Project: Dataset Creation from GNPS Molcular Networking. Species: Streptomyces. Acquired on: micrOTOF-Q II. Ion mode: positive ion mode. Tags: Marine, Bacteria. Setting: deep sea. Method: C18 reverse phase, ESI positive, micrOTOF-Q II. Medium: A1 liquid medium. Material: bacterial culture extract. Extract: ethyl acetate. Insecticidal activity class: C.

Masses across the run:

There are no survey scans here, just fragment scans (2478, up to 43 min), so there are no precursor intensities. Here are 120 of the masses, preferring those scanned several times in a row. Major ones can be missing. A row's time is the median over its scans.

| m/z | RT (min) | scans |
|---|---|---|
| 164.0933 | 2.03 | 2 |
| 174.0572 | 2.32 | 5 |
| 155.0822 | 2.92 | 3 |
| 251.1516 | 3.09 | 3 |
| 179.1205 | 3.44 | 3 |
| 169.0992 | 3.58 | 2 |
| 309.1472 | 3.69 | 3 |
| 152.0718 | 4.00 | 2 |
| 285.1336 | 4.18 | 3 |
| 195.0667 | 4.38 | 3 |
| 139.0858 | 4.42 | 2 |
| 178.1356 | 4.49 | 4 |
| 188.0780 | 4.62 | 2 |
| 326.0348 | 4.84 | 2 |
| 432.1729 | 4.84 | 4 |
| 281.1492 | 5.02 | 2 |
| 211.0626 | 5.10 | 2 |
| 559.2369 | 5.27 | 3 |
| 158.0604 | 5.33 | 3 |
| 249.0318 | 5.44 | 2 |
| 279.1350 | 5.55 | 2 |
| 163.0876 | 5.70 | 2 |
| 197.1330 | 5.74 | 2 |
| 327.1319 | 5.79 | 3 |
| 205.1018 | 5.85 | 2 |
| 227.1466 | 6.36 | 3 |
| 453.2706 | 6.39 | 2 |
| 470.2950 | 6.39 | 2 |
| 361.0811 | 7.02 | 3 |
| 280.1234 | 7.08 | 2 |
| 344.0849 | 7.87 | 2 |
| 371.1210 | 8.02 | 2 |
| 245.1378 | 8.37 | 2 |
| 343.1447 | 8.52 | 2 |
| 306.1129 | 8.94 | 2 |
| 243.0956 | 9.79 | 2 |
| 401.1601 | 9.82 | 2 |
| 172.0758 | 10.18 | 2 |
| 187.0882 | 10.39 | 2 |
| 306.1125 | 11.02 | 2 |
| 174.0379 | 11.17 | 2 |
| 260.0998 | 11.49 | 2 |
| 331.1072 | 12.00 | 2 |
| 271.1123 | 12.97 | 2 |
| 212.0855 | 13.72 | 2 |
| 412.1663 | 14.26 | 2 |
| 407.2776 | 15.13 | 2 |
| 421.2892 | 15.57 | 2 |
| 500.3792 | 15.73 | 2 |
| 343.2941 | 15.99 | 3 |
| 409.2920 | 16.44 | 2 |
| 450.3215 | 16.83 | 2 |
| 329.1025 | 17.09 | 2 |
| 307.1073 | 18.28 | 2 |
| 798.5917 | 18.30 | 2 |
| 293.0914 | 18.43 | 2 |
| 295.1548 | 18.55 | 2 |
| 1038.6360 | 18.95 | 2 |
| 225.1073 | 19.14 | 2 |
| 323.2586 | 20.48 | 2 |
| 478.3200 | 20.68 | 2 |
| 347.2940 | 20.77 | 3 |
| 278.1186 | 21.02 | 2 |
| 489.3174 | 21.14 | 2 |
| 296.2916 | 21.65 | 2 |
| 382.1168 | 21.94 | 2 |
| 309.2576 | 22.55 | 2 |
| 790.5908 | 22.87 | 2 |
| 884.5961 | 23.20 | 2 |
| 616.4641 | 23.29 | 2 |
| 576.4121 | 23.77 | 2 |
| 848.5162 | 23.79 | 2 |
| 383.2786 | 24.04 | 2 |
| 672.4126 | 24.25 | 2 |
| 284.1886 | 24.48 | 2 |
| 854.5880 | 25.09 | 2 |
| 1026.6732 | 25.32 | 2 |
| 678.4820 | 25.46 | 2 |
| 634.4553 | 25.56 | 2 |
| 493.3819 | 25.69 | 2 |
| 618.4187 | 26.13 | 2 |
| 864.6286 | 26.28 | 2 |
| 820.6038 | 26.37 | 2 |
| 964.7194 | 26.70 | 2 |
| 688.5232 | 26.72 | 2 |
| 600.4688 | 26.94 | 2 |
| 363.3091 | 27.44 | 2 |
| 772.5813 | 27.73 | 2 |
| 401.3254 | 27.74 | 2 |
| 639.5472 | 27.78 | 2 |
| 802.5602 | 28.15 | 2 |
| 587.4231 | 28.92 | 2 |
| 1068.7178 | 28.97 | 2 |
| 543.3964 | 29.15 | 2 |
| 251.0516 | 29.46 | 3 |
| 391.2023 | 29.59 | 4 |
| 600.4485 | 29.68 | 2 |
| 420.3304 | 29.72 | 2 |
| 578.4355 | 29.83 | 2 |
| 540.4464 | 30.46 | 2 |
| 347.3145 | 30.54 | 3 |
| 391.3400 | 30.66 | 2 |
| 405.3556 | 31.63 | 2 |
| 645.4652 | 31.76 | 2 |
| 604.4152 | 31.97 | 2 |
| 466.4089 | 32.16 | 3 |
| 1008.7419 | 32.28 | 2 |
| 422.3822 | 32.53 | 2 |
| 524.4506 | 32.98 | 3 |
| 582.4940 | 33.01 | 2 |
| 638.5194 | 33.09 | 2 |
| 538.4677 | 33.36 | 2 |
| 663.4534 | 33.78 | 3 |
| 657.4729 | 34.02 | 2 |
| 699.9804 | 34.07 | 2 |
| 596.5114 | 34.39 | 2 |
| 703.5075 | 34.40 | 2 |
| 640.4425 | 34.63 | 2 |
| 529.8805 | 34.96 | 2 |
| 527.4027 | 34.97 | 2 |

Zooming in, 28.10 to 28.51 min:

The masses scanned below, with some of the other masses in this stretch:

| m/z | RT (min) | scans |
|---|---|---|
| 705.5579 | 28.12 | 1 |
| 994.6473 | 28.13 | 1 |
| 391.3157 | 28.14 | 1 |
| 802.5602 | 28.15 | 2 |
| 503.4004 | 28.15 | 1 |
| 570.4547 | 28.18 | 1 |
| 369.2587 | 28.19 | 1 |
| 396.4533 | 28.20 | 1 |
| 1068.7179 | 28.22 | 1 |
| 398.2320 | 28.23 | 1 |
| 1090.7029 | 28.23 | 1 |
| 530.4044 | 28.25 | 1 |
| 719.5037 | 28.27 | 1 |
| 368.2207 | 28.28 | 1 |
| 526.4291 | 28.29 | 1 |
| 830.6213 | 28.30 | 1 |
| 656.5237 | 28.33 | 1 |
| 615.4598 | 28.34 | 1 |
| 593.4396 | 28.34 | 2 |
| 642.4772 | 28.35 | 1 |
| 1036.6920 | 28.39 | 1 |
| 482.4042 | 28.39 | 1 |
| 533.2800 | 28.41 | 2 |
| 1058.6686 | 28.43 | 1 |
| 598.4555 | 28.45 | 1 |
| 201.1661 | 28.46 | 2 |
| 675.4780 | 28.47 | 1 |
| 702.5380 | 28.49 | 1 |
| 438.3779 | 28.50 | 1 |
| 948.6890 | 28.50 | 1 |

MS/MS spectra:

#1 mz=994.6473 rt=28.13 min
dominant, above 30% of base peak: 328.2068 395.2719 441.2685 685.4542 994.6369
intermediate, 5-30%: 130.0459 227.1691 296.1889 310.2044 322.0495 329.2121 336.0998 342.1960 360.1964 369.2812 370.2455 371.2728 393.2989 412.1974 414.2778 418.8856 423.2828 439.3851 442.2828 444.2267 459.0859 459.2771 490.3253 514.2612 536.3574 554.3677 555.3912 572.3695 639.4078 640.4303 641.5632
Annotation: Tentative composition C50H88N7O13+. (p = 0.58).
Chance of each structure for C50H87N7O13 [M+H]+:
- Lipopeptide NO, CC(C)CCCCCCC1CC(=O)NC(CCC(=O)O)C(=O)NC(CC(C)C)C(=O)NC(CC(C)C)C(=O)NC(C(C)C)C(=O)NC(CC(=O)O)C(=O)NC(CC(C)C)C(=O)NC(CC(C)C)C(=O)O1 (0.09)
- CCCCCCCCCC1CC(=O)NC(CCC(=O)O)C(=O)NC(CC(C)C)C(=O)NC(CC(C)C)C(=O)NC(C(C)C)C(=O)NC(CC(=O)O)C(=O)NC(CC(C)C)C(=O)NC(CC(C)C)C(=O)O1 (0.07)
- something else (0.84)
Peaks:
- 296.1889 = C19H24N2O+•
- 310.2044 = C20H26N2O+•
- 369.2812 = C14H37N6O5+
- 439.3851 = C26H51N2O3+
- 994.6369 = C50H88N7O13+ (precursor)

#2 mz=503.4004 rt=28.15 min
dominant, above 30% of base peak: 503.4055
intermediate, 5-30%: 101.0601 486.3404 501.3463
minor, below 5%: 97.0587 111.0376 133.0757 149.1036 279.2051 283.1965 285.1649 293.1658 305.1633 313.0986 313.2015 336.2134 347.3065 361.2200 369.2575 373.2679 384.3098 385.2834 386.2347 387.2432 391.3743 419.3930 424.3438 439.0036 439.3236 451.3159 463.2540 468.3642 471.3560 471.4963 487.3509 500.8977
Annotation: By mass alone: 101.0601 C5H9O2+.

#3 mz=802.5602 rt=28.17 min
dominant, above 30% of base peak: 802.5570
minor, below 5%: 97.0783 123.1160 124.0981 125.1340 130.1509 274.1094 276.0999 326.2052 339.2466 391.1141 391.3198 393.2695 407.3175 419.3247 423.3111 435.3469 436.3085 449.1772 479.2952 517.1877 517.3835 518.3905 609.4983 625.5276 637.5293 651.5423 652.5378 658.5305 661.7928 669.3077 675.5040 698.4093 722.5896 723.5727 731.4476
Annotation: Neutral losses: HPO3 to 722.5896. By mass alone: 123.1160 C9H15+.

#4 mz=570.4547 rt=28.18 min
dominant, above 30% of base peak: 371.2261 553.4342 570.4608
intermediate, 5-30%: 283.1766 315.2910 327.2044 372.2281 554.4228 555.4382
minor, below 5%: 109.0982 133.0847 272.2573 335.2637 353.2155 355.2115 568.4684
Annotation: Tentative composition C29H64NO9+. This scan alone may not settle the call. (p = 0.71).
Chance of each structure for C29H60O9 [M+NH4]+:
- CCCCCCCCCCCCCOCCOCCOCCOCCOCCOCCOCCOCCO (0.15)
- something else (0.85)
Peaks:
- 371.2261 = C16H35O9+ (C13H29N lost)
- 554.4228 = C28H60NO9+ (CH4 lost)
- 570.4608 = C29H64NO9+ (precursor)

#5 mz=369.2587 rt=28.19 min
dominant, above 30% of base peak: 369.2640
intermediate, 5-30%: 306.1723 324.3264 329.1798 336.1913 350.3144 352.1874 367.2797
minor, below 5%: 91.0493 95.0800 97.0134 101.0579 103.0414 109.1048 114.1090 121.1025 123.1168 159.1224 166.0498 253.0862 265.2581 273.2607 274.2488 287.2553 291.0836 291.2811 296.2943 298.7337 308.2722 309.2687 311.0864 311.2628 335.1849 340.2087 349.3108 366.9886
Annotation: By mass alone: 159.1224 C6H15N4O+, 123.1168 C9H15+.

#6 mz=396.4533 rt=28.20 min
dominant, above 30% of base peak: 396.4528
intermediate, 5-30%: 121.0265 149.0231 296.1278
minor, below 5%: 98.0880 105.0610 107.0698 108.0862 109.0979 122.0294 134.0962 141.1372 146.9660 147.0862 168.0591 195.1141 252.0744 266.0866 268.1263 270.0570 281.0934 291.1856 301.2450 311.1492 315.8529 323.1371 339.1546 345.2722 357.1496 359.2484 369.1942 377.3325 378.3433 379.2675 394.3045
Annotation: By mass alone: 141.1372 C8H17N2+, 134.0962 C9H12N+, 107.0698 C4H11O3+.

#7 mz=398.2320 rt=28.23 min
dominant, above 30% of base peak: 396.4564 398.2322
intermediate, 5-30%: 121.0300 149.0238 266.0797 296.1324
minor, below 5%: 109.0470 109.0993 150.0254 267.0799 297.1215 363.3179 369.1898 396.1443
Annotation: Ion formula C24H32NO4+; adduct and structure open. This scan alone may not settle the call.

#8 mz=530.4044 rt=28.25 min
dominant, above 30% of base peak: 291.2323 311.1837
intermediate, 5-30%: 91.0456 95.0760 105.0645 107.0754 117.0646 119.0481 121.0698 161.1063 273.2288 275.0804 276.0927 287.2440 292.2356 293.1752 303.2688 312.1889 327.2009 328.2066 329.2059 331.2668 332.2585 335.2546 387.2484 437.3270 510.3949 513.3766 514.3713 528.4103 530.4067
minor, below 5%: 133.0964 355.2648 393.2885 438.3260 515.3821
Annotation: Tentative composition C29H56NO7+. This scan alone may not settle the call. (p = 0.74).
Peaks:
- 119.0481 = C8H7O+
- 291.2323 = C19H31O2+
- 327.2009 = C17H29NO5+•
- 437.3270 = C26H45O5+
- 513.3766 = C29H53O7+ (NH3 lost)
- 514.3713 = C28H52NO7+ (CH4 lost)
- 530.4067 = C29H56NO7+ (precursor)

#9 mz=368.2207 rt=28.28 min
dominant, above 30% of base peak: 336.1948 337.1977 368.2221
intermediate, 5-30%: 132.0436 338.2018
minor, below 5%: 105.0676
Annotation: Tentative composition C23H30NO3+. (p = 0.54).
Peaks:
- 132.0436 = C8H6NO+
- 336.1948 = C22H26NO2+ (CH4O lost)
- 368.2221 = C23H30NO3+ (precursor)

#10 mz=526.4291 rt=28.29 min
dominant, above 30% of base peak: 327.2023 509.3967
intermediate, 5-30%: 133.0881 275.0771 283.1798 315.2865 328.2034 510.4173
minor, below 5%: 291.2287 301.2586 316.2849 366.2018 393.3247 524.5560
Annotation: Tentative composition C27H60NO8+. This scan alone may not settle the call. (p = 0.66).
Chance of each structure for C27H56O8 [M+NH4]+:
- CCCCCCCCCCCCCOCCOCCOCCOCCOCCOCCOCCO (0.06)
- CCCCCCCCCCCC(C)OCCOCCOCCOCCOCCOCCOCCO (in silico) (0.05)
- CC(C)CCCCCCCCCCOCCOCCOCCOCCOCCOCCOCCO (0.04)
- something else (0.85)
Peaks:
- 327.2023 = C14H31O8+ (C13H29N lost)

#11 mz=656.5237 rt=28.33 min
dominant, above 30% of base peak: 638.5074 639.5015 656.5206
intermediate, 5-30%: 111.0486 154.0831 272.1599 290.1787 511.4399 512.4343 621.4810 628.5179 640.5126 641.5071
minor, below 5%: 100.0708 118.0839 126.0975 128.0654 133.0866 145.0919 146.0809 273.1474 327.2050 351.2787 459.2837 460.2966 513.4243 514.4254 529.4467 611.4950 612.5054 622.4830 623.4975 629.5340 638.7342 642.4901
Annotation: Tentative composition C41H70NO5+. (p = 0.60).
Peaks:
- 273.1474 = C17H21O3+
- 512.4343 = C38H56+•
- 513.4243 = C34H57O3+ (C7H13NO2 lost)
- 621.4810 = C41H65O4+ (H2O + NH3 lost)
- 638.5074 = C41H68NO4+ (H2O lost)
- 656.5206 = C41H70NO5+ (precursor)

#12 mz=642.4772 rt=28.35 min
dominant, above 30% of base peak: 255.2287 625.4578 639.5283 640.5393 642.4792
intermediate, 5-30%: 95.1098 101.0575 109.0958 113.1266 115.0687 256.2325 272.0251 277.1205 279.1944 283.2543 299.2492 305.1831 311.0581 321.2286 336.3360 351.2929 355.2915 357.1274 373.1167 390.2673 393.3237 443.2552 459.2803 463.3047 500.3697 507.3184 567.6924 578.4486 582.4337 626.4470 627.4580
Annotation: Ion formula C32H68NO11+; adduct and structure open. This scan alone may not settle the call. Some main peaks are unassigned, so the spectrum may be mixed.

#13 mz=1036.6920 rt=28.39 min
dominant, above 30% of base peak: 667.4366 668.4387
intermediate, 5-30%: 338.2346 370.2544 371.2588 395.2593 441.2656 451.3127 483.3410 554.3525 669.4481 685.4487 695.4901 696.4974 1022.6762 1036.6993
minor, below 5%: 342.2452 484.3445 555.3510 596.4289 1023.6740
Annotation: Tentatively CC(C)CCCCCCCCCCC1OC(=O)C(CC(C)C)NC(=O)C(CC(C)C)NC(=O)C(CC(=O)O)NC(=O)C(C(C)C)NC(=O)C(CC(C)C)NC(=O)C(CC(C)C)NC(=O)C(CCC(=O)O)NC1=O or a related isomer (C53H93N7O13, [M+H]+). (p = 0.51).
Chance of each structure for C53H93N7O13 [M+H]+:
- CC(C)CCCCCCCCCCC1OC(=O)C(CC(C)C)NC(=O)C(CC(C)C)NC(=O)C(CC(=O)O)NC(=O)C(C(C)C)NC(=O)C(CC(C)C)NC(=O)C(CC(C)C)NC(=O)C(CCC(=O)O)NC1=O (0.06)
- Surfactin C, CC(C)CCCCCCCCCC1CC(O)=NC(CCC(=O)O)C(O)=NC(CC(C)C)C(O)=NC(CC(C)C)C(O)=NC(C(C)C)C(O)=NC(CC(=O)O)C(O)=NC(CC(C)C)C(O)=NC(CC(C)C)C(=O)O1 (0.04)
- something else (0.90)
Peaks:
- 342.2452 = C11H32N7O5+
- 1022.6762 = C52H92N7O13+ (CH2 lost)

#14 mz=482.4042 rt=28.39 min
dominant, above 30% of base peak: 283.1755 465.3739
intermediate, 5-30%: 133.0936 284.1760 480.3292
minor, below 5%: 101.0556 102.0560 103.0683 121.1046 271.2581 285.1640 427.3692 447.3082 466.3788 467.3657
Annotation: Ion C25H56NO7+, likely [M+NH4]+ of C25H52O7; structure open. This scan alone may not settle the call. (p = 0.85).
Chance of each structure for C25H52O7 [M+NH4]+:
- CCCCCCCCCCCCCOCCOCCOCCOCCOCCOCCO (0.27)
- CCCCCCCCCCCC(C)OCCOCCOCCOCCOCCOCCO (in silico) (0.04)
- CCCCCCC(CCCCC)COCCOCCOCCOCCOCCOCCO (0.03)
- something else (0.66)
Peaks:
- 283.1755 = C12H27O7+ (C13H29N lost)
- 465.3739 = C25H53O7+ (NH3 lost)

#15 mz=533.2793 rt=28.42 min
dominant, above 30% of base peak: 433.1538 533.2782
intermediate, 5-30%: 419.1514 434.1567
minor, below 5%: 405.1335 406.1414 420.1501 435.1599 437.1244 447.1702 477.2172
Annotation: [M+H]+ of 2-Anilino-3-methyl-6-(dibutylamino)fluoran (C35H36N2O3); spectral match. CCCCN(CCCC)c1ccc2c(c1)Oc1cc(C)c(Nc3ccccc3)cc1C21OC(=O)c2ccccc21 Regioisomers cannot be ruled out by MS2.
Peaks:
- 419.1514 = C28H21NO3+•
- 433.1538 = C28H21N2O3+ (C7H16 lost)
- 447.1702 = C29H23N2O3+ (C6H14 lost)
- 477.2172 = C31H29N2O3+ (C4H8 lost)
- 533.2782 = C35H37N2O3+ (precursor)

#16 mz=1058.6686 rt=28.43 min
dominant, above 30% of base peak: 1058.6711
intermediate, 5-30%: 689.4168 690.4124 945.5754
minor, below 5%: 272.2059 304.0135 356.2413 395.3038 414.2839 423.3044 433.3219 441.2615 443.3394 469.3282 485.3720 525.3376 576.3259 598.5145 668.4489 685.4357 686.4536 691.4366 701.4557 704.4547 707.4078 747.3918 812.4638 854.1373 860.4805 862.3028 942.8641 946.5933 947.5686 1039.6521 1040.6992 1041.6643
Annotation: Comes out with scan 13, and together they fit one molecule, C53H93N7O13, as [M+H]+ there and [M+Na]+ here. Going by this scan only: Tentatively Surfactin C, CC(C)CCCCCCCCCC1CC(O)=NC(CCC(=O)O)C(O)=NC(CC(C)C)C(O)=NC(CC(C)C)C(O)=NC(C(C)C)C(O)=NC(CC(=O)O)C(O)=NC(CC(C)C)C(O)=NC(CC(C)C)C(=O)O1 or a related isomer (C53H93N7O13, [M+Na]+). (p = 0.69).
Chance of each structure for C53H93N7O13 [M+Na]+:
- Surfactin C, CC(C)CCCCCCCCCC1CC(O)=NC(CCC(=O)O)C(O)=NC(CC(C)C)C(O)=NC(CC(C)C)C(O)=NC(C(C)C)C(O)=NC(CC(=O)O)C(O)=NC(CC(C)C)C(O)=NC(CC(C)C)C(=O)O1 (0.29)
- something else (0.71)
Peaks:
- 1041.6643 = C53H92N7NaO12+•
- 1058.6711 = C53H93N7NaO13+ (precursor)

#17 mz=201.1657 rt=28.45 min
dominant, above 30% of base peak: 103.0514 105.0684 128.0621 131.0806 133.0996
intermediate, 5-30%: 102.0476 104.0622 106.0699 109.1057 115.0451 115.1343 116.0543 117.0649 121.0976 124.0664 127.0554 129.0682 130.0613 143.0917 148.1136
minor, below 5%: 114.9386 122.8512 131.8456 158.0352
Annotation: Not annotated.

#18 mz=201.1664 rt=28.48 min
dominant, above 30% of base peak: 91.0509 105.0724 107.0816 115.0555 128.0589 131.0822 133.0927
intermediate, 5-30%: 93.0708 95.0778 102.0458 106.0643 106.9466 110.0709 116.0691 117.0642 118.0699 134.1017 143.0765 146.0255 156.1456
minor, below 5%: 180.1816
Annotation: No confident match or formula.

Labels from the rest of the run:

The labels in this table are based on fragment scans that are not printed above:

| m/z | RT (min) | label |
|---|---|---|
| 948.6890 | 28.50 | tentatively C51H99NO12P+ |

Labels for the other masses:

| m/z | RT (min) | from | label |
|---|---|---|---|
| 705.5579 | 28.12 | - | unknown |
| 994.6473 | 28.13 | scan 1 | tentatively C50H88N7O13+ |
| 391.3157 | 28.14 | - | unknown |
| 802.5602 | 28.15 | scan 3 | unknown |
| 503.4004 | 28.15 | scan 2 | unknown |
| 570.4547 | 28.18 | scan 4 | tentatively C29H64NO9+, in a PEG-type series, so probably a contaminant |
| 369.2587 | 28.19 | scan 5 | unknown |
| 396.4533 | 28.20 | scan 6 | unknown |
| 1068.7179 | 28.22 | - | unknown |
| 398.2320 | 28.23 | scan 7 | probably C24H32NO4+ |
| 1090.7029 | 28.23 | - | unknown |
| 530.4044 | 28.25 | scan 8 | tentatively C29H56NO7+ |
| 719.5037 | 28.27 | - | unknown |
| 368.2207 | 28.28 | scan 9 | tentatively C23H30NO3+ |
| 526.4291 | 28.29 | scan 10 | tentatively C27H60NO8+, in a PEG-type series, so probably a contaminant |
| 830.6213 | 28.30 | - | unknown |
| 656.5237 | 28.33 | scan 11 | tentatively C41H70NO5+ |
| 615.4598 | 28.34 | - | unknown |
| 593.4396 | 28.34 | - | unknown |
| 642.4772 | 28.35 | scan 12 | probably C32H68NO11+ (the spectrum may be mixed) |
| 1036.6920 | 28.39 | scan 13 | tentatively CC(C)CCCCCCCCCCC1OC(=O)C(CC(C)C)NC(=O)C(CC(C)C)NC(=O)C(CC(=O)O)NC(=O)C(C(C)C)NC(=O)C(CC(C)C)NC(=O)C(CC(C)C)NC(=O)C(CCC(=O)O)NC1=O or an isomer, C53H93N7O13 [M+H]+ |
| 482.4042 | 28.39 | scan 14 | probably C25H52O7 [M+NH4]+, in a PEG-type series, so probably a contaminant |
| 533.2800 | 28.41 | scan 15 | putatively 2-Anilino-3-methyl-6-(dibutylamino)fluoran, C35H36N2O3 [M+H]+, usually a lab contaminant |
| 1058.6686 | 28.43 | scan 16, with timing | tentatively Surfactin C or an isomer, C53H93N7O13 [M+Na]+, though it may just be [M+Na]+ of the molecule that gives 1036.6920 (C53H93N7O13) |
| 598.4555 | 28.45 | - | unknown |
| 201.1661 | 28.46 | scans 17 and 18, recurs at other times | unknown (perhaps background, or a peak's tail) |
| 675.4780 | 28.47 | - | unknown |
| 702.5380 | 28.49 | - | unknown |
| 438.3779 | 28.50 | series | likely an ethoxylated polymer, one of a series with steps of C2H4O |